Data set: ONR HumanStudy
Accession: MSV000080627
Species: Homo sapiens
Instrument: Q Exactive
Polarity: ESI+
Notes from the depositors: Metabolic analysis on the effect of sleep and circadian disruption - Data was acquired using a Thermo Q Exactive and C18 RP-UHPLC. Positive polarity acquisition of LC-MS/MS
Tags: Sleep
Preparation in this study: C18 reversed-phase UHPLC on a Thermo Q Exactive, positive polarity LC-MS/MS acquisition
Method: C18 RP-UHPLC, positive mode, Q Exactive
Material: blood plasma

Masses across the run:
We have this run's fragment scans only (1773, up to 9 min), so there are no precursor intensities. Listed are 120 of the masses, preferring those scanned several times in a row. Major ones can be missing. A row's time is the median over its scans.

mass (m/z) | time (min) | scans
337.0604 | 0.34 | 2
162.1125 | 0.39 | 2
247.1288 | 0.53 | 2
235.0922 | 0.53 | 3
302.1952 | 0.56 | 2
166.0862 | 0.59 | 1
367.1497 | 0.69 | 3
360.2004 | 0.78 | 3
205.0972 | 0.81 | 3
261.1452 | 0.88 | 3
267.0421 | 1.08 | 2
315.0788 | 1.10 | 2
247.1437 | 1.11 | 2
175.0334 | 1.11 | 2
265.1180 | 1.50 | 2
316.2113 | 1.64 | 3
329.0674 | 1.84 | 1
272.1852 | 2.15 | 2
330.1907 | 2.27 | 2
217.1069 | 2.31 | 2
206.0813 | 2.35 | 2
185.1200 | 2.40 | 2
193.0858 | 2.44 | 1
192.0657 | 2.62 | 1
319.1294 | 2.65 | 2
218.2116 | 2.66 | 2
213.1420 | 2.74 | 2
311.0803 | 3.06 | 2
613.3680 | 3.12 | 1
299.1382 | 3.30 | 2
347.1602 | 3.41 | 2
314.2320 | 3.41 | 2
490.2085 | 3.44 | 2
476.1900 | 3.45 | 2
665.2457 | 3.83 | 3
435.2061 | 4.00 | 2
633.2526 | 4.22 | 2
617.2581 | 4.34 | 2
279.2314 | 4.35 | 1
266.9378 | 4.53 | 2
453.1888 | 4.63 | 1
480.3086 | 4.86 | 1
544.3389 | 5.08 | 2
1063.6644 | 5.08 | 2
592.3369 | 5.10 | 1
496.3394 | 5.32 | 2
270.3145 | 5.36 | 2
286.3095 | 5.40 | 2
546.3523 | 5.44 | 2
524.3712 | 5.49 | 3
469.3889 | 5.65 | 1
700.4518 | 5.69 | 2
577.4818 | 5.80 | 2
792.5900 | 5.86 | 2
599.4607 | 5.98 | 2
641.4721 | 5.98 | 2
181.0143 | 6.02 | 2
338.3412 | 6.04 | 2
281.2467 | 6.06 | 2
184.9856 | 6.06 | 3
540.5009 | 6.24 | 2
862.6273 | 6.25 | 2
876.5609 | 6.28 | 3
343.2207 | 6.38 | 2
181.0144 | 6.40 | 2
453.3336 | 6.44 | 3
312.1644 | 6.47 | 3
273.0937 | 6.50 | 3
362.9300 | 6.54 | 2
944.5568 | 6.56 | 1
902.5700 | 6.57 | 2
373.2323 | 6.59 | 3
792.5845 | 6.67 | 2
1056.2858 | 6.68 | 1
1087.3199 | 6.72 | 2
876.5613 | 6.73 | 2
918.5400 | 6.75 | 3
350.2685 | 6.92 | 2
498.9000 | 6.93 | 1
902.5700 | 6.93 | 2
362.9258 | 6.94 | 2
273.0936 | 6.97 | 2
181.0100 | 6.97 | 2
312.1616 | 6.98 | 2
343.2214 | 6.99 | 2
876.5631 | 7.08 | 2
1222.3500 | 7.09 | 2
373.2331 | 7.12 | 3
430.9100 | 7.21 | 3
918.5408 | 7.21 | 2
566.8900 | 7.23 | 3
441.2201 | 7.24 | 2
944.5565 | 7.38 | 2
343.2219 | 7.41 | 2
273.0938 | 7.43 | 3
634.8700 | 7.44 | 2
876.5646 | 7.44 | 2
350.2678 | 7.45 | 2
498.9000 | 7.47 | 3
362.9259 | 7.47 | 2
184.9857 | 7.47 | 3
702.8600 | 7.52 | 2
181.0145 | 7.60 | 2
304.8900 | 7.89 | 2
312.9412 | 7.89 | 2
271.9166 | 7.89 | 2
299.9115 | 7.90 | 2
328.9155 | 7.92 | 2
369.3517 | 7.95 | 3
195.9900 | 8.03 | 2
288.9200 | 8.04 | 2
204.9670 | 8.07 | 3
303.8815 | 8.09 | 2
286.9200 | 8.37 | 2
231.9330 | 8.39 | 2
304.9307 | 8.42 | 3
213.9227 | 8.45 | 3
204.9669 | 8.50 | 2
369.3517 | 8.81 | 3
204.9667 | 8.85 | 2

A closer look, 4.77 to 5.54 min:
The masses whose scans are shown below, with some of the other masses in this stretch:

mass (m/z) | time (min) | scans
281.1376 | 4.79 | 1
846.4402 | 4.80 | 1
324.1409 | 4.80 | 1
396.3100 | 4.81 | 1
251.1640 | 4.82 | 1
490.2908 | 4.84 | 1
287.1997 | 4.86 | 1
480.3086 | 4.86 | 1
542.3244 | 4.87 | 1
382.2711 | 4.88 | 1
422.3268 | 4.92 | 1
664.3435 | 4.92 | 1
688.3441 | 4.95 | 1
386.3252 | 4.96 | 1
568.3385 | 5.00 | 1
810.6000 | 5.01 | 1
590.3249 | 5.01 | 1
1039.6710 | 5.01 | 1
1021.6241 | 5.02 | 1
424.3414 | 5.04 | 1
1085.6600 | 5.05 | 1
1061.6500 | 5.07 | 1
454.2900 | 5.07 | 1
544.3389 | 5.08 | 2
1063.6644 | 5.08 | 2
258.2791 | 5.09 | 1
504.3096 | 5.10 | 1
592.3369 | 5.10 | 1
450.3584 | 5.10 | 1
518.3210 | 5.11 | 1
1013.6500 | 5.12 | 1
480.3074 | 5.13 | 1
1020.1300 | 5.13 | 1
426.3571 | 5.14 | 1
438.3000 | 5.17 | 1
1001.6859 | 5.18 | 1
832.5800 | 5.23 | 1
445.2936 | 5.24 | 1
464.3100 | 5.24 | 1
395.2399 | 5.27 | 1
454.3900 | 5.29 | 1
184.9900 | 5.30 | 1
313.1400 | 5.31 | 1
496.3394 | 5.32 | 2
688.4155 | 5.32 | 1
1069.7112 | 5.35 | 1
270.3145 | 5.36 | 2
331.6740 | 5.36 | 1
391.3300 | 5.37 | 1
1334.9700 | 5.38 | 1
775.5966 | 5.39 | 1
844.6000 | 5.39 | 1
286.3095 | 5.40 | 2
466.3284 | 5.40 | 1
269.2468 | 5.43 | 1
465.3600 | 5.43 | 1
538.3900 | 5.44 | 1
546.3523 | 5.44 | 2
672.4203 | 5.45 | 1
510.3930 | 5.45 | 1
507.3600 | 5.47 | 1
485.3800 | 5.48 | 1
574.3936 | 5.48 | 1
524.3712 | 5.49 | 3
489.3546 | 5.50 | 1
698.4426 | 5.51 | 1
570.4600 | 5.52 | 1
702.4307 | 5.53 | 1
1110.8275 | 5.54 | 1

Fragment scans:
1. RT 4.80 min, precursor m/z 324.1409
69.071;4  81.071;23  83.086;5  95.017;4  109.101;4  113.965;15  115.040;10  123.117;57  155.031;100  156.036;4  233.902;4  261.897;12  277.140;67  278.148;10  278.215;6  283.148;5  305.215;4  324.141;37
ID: Ion C14H23NNaO6+, likely [M+Na]+ of C14H23NO6; structure open. Estimated probability 0.93. Likely class: Fatty Acyls.
Annotated peaks:
  69.071 C5H9+
  81.071 C6H9+
  83.086 C6H11+
  115.040 C5H7O3+
  123.117 C9H15+
  155.031 C5H8NaO4+
  324.141 precursor

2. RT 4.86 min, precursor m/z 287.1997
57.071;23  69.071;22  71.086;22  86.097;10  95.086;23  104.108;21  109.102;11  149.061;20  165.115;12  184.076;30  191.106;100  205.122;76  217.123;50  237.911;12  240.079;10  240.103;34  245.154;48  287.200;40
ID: Ion formula C19H27O2+; adduct and structure open. Estimated probability 0.92.
Annotated peaks:
  57.071 C4H9+
  69.071 C5H9+
  71.086 C5H11+
  95.086 C7H11+
  109.102 C8H13+
  191.106 C12H15O2+ (C7H12 lost)
  205.122 C13H17O2+ (C6H10 lost)
  217.123 C14H17O2+ (C5H10 lost)
  245.154 C16H21O2+ (C3H6 lost)
  287.200 precursor
Chance of each structure:
  C=C(C)C1CCC2CC1c1c(O)cc(CCCC)cc1O2 as [M+H]+: 20%
  C=C(C)C1CCC2(C)CC1c1c(O)cc(CCC)cc1O2 as [M+H]+: 10%
  Cannabiglendol, CCCc1cc(O)c2c(c1)OC1(C)CCC(C(C)(C)O)C2C1 as [M+H-H2O]+: 8%
  not listed: 62%

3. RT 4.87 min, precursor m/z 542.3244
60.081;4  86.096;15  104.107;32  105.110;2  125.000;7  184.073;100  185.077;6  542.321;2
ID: lysophosphatidylcholine; LPC 20:5; C28H48NO7P; [M+H]+. Double-bond position and branching are not determined.
Annotated peaks:
  86.096 C5H12N+
  104.107 C5H14NO+
  125.000 C2H6O4P+
  184.073 C5H15NO4P+
  542.321 precursor

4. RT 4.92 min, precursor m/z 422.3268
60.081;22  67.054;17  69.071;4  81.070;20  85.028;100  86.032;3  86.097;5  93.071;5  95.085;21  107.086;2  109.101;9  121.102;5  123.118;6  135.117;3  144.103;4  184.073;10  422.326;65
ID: Ion formula C25H44NO4+; adduct and structure open. Estimated probability 1.00.
Annotated peaks:
  60.081 C3H10N+
  67.054 C5H7+
  69.071 C5H9+
  81.070 C6H9+
  85.028 C4H5O2+
  86.097 C5H12N+
  93.071 C7H9+
  95.085 C7H11+
  109.101 C8H13+
  422.326 precursor

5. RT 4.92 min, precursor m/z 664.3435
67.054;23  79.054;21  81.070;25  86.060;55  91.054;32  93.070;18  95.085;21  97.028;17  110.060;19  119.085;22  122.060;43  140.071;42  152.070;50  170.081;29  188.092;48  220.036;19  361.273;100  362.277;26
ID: Ion C31H55NO12P+, likely [M+H]+ of C31H54NO12P; structure open. Estimated probability 0.93.
Annotated peaks:
  67.054 C5H7+
  79.054 C6H7+
  81.070 C6H9+
  86.060 C4H8NO+
  91.054 C7H7+
  93.070 C7H9+
  95.085 C7H11+
  97.028 C5H5O2+
  110.060 C6H8NO+
  119.085 C9H11+
  122.060 C7H8NO+
  140.071 C7H10NO2+
  152.070 C8H10NO2+
  170.081 C8H12NO3+
  188.092 C8H14NO4+
  220.036 C7H11NO5P+
  361.273 C23H37O3+
Chance of each structure for C31H54NO12P [M+H]+:
  CCCCCC=CCC=CCC=CCC=CCCCC(=O)OC(CO)COP(=O)(O)OCCNCC1(O)OCC(O)C(O)C1O (in silico): 14%
  CCCCCC=CCC=CCC=CCC=CCCCC(=O)OCC(O)COP(=O)(O)OCCNCC1(O)OCC(O)C(O)C1O (in silico): 8%
  not listed: 78%

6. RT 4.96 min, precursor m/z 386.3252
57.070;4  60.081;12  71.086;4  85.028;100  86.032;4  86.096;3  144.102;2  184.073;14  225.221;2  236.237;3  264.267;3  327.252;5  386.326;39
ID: CAR 15:0, C22H43NO4, [M+H]+; acylcarnitine by its class-specific fragments.
Annotated peaks:
  57.070 C4H9+
  60.081 C3H10N+
  85.028 C4H5O2+
  327.252 C19H35O4+ (C3H9N lost)
  386.326 precursor

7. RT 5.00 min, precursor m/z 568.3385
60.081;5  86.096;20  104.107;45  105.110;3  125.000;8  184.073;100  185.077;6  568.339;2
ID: Fragments are those of a lysophosphatidylcholine. Mass fits LPC 22:6, C30H50NO7P, as [M+H]+.
Annotated peaks:
  60.081 C3H10N+
  86.096 C5H12N+
  104.107 C5H14NO+
  125.000 C2H6O4P+
  184.073 C5H15NO4P+
  568.339 precursor

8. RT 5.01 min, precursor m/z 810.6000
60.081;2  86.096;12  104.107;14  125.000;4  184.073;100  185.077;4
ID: Level 3: PC 38:4 | C46H84NO8P | [M+H]+. Only the total of carbons and double bonds is known.
Annotated peaks:
  86.096 C5H12N+
  104.107 C5H14NO+
  125.000 C2H6O4P+
  184.073 C5H15NO4P+

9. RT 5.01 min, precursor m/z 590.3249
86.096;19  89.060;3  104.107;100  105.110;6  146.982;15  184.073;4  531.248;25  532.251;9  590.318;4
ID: Elutes with scan 7, and together they fit one molecule, C30H50NO7P, as [M+H]+ there and [M+Na]+ here. Tentatively the lipid LPC 22:6 (C30H50NO7P, [M+Na]+). Estimated probability 0.69.
Annotated peaks:
  86.096 C5H12N+
  104.107 C5H14NO+
  146.982 C2H5NaO4P+
  531.248 C27H41NaO7P+ (C3H9N lost)
  590.318 precursor

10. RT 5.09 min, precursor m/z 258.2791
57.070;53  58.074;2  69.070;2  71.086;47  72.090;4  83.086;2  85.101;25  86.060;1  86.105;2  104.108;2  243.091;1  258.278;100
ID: Ion formula C16H36NO+; adduct and structure open. Estimated probability 1.00.
Annotated peaks:
  57.070 C4H9+
  71.086 C5H11+
  85.101 C6H13+
  258.278 precursor

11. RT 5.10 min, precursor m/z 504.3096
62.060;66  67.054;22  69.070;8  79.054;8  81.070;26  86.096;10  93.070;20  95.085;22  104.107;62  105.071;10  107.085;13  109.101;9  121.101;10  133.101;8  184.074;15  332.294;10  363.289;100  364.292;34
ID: Ion formula C25H47NO7P+; adduct and structure open. Estimated probability 1.00. Likely class: Glycerophospholipids.
Annotated peaks:
  62.060 C2H8NO+
  67.054 C5H7+
  69.070 C5H9+
  79.054 C6H7+
  81.070 C6H9+
  86.096 C5H12N+
  93.070 C7H9+
  95.085 C7H11+
  104.107 C5H14NO+
  105.071 C8H9+
  107.085 C8H11+
  109.101 C8H13+
  121.101 C9H13+
  133.101 C10H13+
  184.074 C5H15NO4P+
  332.294 C22H38NO+
  363.289 C23H39O3+

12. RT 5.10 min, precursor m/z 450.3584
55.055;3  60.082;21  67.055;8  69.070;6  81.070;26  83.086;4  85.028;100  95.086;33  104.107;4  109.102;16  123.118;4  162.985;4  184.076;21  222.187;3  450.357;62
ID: Ion formula C27H48NO4+; adduct and structure open. Estimated probability 1.00.
Annotated peaks:
  60.082 C3H10N+
  67.055 C5H7+
  69.070 C5H9+
  81.070 C6H9+
  83.086 C6H11+
  85.028 C4H5O2+
  95.086 C7H11+
  104.107 C5H14NO+
  109.102 C8H13+
  123.118 C9H15+
  184.076 C12H10NO+
  450.357 precursor

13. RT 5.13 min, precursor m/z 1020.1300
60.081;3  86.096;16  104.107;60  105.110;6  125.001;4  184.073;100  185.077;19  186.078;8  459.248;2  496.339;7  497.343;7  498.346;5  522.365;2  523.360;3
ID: Low-mass fragments fit 104.107 C5H14NO+, 86.096 C5H12N+. Often a marker: 104.107 (choline); isomers are possible.

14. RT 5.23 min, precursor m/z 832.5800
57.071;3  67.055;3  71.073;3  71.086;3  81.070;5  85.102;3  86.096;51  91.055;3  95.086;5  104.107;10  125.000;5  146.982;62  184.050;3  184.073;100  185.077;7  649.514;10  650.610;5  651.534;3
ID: Tentative composition C46H84NNaO8P+. Estimated probability 0.81. Likely class: Glycerophospholipids.
Annotated peaks:
  81.070 C6H9+
  86.096 C5H12N+
  95.086 C7H11+
  104.107 C5H14NO+
  146.982 C2H5NaO4P+

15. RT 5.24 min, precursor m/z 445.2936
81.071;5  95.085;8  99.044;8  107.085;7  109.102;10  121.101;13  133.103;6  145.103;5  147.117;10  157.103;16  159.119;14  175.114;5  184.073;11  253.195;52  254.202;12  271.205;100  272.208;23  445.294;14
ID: Ion C27H41O5+, likely [M+H]+ of C27H40O5; structure open. Estimated probability 0.97.
Annotated peaks:
  81.071 C6H9+
  95.085 C7H11+
  99.044 C5H7O2+
  107.085 C8H11+
  121.101 C9H13+
  147.117 C11H15+
  253.195 C19H25+
  254.202 C19H26+•
  271.205 C19H27O+
  445.294 precursor

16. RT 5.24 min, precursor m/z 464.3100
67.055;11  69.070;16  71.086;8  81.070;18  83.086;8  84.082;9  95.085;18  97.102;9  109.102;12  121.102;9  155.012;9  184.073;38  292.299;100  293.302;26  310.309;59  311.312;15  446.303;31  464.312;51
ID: Lipid LPE O-18:2 (C23H46NO6P, [M+H]+); chains and positions are not fixed. Estimated probability 0.94.
Annotated peaks:
  67.055 C5H7+
  69.070 C5H9+
  71.086 C5H11+
  81.070 C6H9+
  83.086 C6H11+
  84.082 C5H10N+
  95.085 C7H11+
  97.102 C7H13+
  184.073 C5H15NO4P+
  292.299 C20H38N+
  310.309 C20H40NO+
  446.303 C23H45NO5P+ (H2O lost)
  464.312 precursor

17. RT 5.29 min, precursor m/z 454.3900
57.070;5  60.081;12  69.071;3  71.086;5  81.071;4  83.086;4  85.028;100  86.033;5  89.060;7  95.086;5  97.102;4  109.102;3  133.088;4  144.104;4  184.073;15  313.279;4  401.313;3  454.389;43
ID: [M+H]+ of CAR 20:1, C27H51NO4 (rule-based lipid annotation). The chain is known only by its carbons and double bonds.
Annotated peaks:
  57.070 C4H9+
  60.081 C3H10N+
  71.086 C5H11+
  81.071 C6H9+
  85.028 C4H5O2+
  95.086 C7H11+
  454.389 precursor

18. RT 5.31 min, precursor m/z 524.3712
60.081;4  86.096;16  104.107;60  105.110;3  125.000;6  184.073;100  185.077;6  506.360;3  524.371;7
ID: LPC 18:0, C26H54NO7P, [M+H]+; lysophosphatidylcholine by its class-specific fragments. Branching and the place of the chain on the backbone are not determined.
Annotated peaks:
  60.081 C3H10N+
  86.096 C5H12N+
  104.107 C5H14NO+
  125.000 C2H6O4P+
  184.073 C5H15NO4P+
  524.371 precursor

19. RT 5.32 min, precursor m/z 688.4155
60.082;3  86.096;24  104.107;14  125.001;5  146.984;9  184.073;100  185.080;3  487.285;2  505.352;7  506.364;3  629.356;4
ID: Tentative composition C33H64NNaO10P+. Estimated probability 0.65.
Annotated peaks:
  86.096 C5H12N+
  104.107 C5H14NO+
  146.984 C4H4O4P+

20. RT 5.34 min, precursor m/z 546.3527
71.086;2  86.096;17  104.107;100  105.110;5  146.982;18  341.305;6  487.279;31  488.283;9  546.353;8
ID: Elutes with scan 18, and together they fit one molecule, C26H54NO7P, as [M+H]+ there and [M+Na]+ here. So this ion is probably C26H54NNaO7P+.
Annotated peaks:
  86.096 C5H12N+
  104.107 C5H14NO+
  146.982 C2H5NaO4P+
  341.305 C21H41O3+
  487.279 C23H45NaO7P+ (C3H9N lost)
  546.353 precursor

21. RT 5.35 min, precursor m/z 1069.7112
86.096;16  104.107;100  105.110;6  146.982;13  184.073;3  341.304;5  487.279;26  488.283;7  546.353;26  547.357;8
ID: Ion formula C52H108N2NaO14P2+; adduct and structure open. Estimated probability 0.99.
Annotated peaks:
  86.096 C5H12N+
  104.107 C5H14NO+
  146.982 C2H5NaO4P+

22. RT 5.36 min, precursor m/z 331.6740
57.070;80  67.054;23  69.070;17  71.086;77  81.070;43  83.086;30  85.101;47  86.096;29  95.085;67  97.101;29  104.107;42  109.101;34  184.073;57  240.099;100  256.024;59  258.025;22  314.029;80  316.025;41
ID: Low-mass fragments fit 109.101 C8H13+, 104.107 C5H14NO+, 97.101 C7H13+, 95.085 C7H11+, 86.096 C5H12N+, 85.101 C6H13+, 83.086 C6H11+, 81.070 C6H9+, 71.086 C5H11+, 69.070 C5H9+, 67.054 C5H7+, 57.070 C4H9+. Often a marker: 104.107 (choline); isomers are possible.

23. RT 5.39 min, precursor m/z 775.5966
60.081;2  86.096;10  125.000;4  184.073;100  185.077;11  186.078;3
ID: Tentatively the lipid PC 34:2 (C42H80NO8P, [M+NH4]+). This ion alone may not settle the call. Estimated probability 0.52.
Annotated peaks:
  86.096 C5H12N+
  125.000 C2H6O4P+
  184.073 C5H15NO4P+

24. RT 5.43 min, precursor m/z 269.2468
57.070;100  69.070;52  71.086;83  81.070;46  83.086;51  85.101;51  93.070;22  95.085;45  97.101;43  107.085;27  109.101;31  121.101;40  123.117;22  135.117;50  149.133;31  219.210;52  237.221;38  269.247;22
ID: Ion formula C17H33O2+; adduct and structure open. Estimated probability 1.00.
Annotated peaks:
  57.070 C4H9+
  69.070 C5H9+
  71.086 C5H11+
  81.070 C6H9+
  83.086 C6H11+
  85.101 C6H13+
  93.070 C7H9+
  95.085 C7H11+
  97.101 C7H13+
  107.085 C8H11+
  109.101 C8H13+
  121.101 C9H13+
  123.117 C9H15+
  135.117 C10H15+
  219.210 C16H27+
  237.221 C16H29O+ (CH4O lost)
  269.247 precursor

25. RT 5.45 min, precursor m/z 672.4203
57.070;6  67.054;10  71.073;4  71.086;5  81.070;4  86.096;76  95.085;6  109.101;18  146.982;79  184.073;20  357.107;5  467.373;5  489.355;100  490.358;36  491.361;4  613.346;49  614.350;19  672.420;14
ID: Lipid PC 25:1;O (C33H64NO9P, [M+Na]+); chains and positions are not fixed. Estimated probability 0.94.
Annotated peaks:
  57.070 C4H9+
  67.054 C5H7+
  71.086 C5H11+
  81.070 C6H9+
  86.096 C5H12N+
  95.085 C7H11+
  109.101 C8H13+
  146.982 C2H5NaO4P+
  357.107 C14H23NaO7P+
  613.346 C30H55NaO9P+ (C3H9N lost)
  672.420 precursor

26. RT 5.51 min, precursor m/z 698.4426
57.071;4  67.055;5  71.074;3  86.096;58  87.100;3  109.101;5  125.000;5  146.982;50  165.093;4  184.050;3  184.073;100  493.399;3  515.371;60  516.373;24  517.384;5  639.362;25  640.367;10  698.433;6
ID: Tentative composition C35H66NNaO9P+. Estimated probability 0.47.
Annotated peaks:
  67.055 C5H7+
  86.096 C5H12N+
  109.101 C8H13+
  146.982 C2H5NaO4P+
  639.362 C32H57NaO9P+ (C3H9N lost)
  698.433 precursor

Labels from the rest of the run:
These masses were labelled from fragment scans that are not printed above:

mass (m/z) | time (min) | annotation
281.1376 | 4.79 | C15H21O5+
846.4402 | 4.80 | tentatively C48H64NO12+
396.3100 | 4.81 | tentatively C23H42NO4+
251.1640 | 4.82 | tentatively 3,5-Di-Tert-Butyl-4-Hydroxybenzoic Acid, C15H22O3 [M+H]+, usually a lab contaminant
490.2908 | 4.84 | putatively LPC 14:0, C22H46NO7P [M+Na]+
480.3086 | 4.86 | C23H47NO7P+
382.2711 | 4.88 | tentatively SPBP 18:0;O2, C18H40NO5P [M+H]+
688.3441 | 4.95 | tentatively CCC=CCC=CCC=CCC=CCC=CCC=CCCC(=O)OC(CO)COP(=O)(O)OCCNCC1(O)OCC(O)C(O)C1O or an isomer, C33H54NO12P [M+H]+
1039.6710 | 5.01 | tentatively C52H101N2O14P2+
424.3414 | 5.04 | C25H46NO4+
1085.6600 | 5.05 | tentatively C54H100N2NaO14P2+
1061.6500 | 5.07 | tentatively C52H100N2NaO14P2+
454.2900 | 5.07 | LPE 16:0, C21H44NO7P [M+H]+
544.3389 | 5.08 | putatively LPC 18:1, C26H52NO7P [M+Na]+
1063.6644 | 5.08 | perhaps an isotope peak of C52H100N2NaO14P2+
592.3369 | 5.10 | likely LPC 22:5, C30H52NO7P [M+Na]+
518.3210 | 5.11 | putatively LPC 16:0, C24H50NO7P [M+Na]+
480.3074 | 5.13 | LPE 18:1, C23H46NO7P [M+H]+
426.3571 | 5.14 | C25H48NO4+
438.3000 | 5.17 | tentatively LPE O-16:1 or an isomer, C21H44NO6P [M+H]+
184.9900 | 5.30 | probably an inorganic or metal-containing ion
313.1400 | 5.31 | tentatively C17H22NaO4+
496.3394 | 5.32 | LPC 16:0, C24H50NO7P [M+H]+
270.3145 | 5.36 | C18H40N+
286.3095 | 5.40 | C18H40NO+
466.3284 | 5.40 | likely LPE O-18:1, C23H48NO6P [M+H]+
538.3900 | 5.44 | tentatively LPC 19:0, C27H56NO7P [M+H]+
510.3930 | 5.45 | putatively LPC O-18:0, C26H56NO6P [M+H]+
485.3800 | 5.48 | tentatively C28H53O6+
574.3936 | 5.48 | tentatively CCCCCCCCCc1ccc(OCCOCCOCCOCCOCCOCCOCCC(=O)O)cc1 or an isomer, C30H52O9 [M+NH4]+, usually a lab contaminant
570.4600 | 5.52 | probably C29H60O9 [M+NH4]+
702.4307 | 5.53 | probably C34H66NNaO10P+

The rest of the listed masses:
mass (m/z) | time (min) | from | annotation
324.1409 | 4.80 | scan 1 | probably C14H23NO6 [M+Na]+
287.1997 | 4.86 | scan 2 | C19H27O2+
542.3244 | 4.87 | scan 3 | LPC 20:5, C28H48NO7P [M+H]+
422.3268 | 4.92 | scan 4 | C25H44NO4+
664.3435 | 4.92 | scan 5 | probably C31H54NO12P [M+H]+
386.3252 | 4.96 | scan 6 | CAR 15:0, C22H43NO4 [M+H]+
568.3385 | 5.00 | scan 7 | LPC 22:6, C30H50NO7P [M+H]+
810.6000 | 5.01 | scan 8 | PC 38:4, C46H84NO8P [M+H]+
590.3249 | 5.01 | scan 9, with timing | probably [M+Na]+ of the molecule that gives 568.3385 (LPC 22:6)
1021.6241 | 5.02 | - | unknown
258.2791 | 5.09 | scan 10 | C16H36NO+
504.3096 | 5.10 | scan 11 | C25H47NO7P+
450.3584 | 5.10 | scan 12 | C27H48NO4+
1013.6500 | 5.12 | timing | probably [2M+Na]+ of the molecule that gives 518.3210 (putatively LPC 16:0)
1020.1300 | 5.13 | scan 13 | unknown
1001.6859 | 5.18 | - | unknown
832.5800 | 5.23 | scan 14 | tentatively C46H84NNaO8P+
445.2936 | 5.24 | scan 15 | probably C27H40O5 [M+H]+
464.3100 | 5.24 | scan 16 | LPE O-18:2, C23H46NO6P [M+H]+
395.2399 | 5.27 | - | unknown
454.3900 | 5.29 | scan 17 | CAR 20:1, C27H51NO4 [M+H]+
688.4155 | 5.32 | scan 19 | tentatively C33H64NNaO10P+
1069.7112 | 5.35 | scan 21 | C52H108N2NaO14P2+
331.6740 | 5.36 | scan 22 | unknown
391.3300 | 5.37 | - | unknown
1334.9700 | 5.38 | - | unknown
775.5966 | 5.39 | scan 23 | tentatively PC 34:2, C42H80NO8P [M+NH4]+
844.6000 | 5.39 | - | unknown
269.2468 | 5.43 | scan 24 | C17H33O2+
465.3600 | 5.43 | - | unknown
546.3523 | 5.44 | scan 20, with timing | probably [M+Na]+ of the molecule that gives 524.3712 (LPC 18:0)
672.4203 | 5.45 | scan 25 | PC 25:1;O, C33H64NO9P [M+Na]+
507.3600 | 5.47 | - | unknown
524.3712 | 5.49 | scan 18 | LPC 18:0, C26H54NO7P [M+H]+
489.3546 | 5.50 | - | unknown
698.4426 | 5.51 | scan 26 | tentatively C35H66NNaO9P+
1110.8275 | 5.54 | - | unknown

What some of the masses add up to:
- At 5.00 min, 2 masses probably come from one molecule, LPC 22:6 (C30H50NO7P): 568.3385 [M+H]+ and 590.3249 [M+Na]+.
- At 5.11 min, 2 masses probably come from one molecule, putatively LPC 16:0 (C24H50NO7P): 518.3210 [M+Na]+ and 1013.6500 [2M+Na]+.
- At 5.49 min, 2 masses probably come from one molecule, LPC 18:0 (C26H54NO7P): 524.3712 [M+H]+ and 546.3523 [M+Na]+.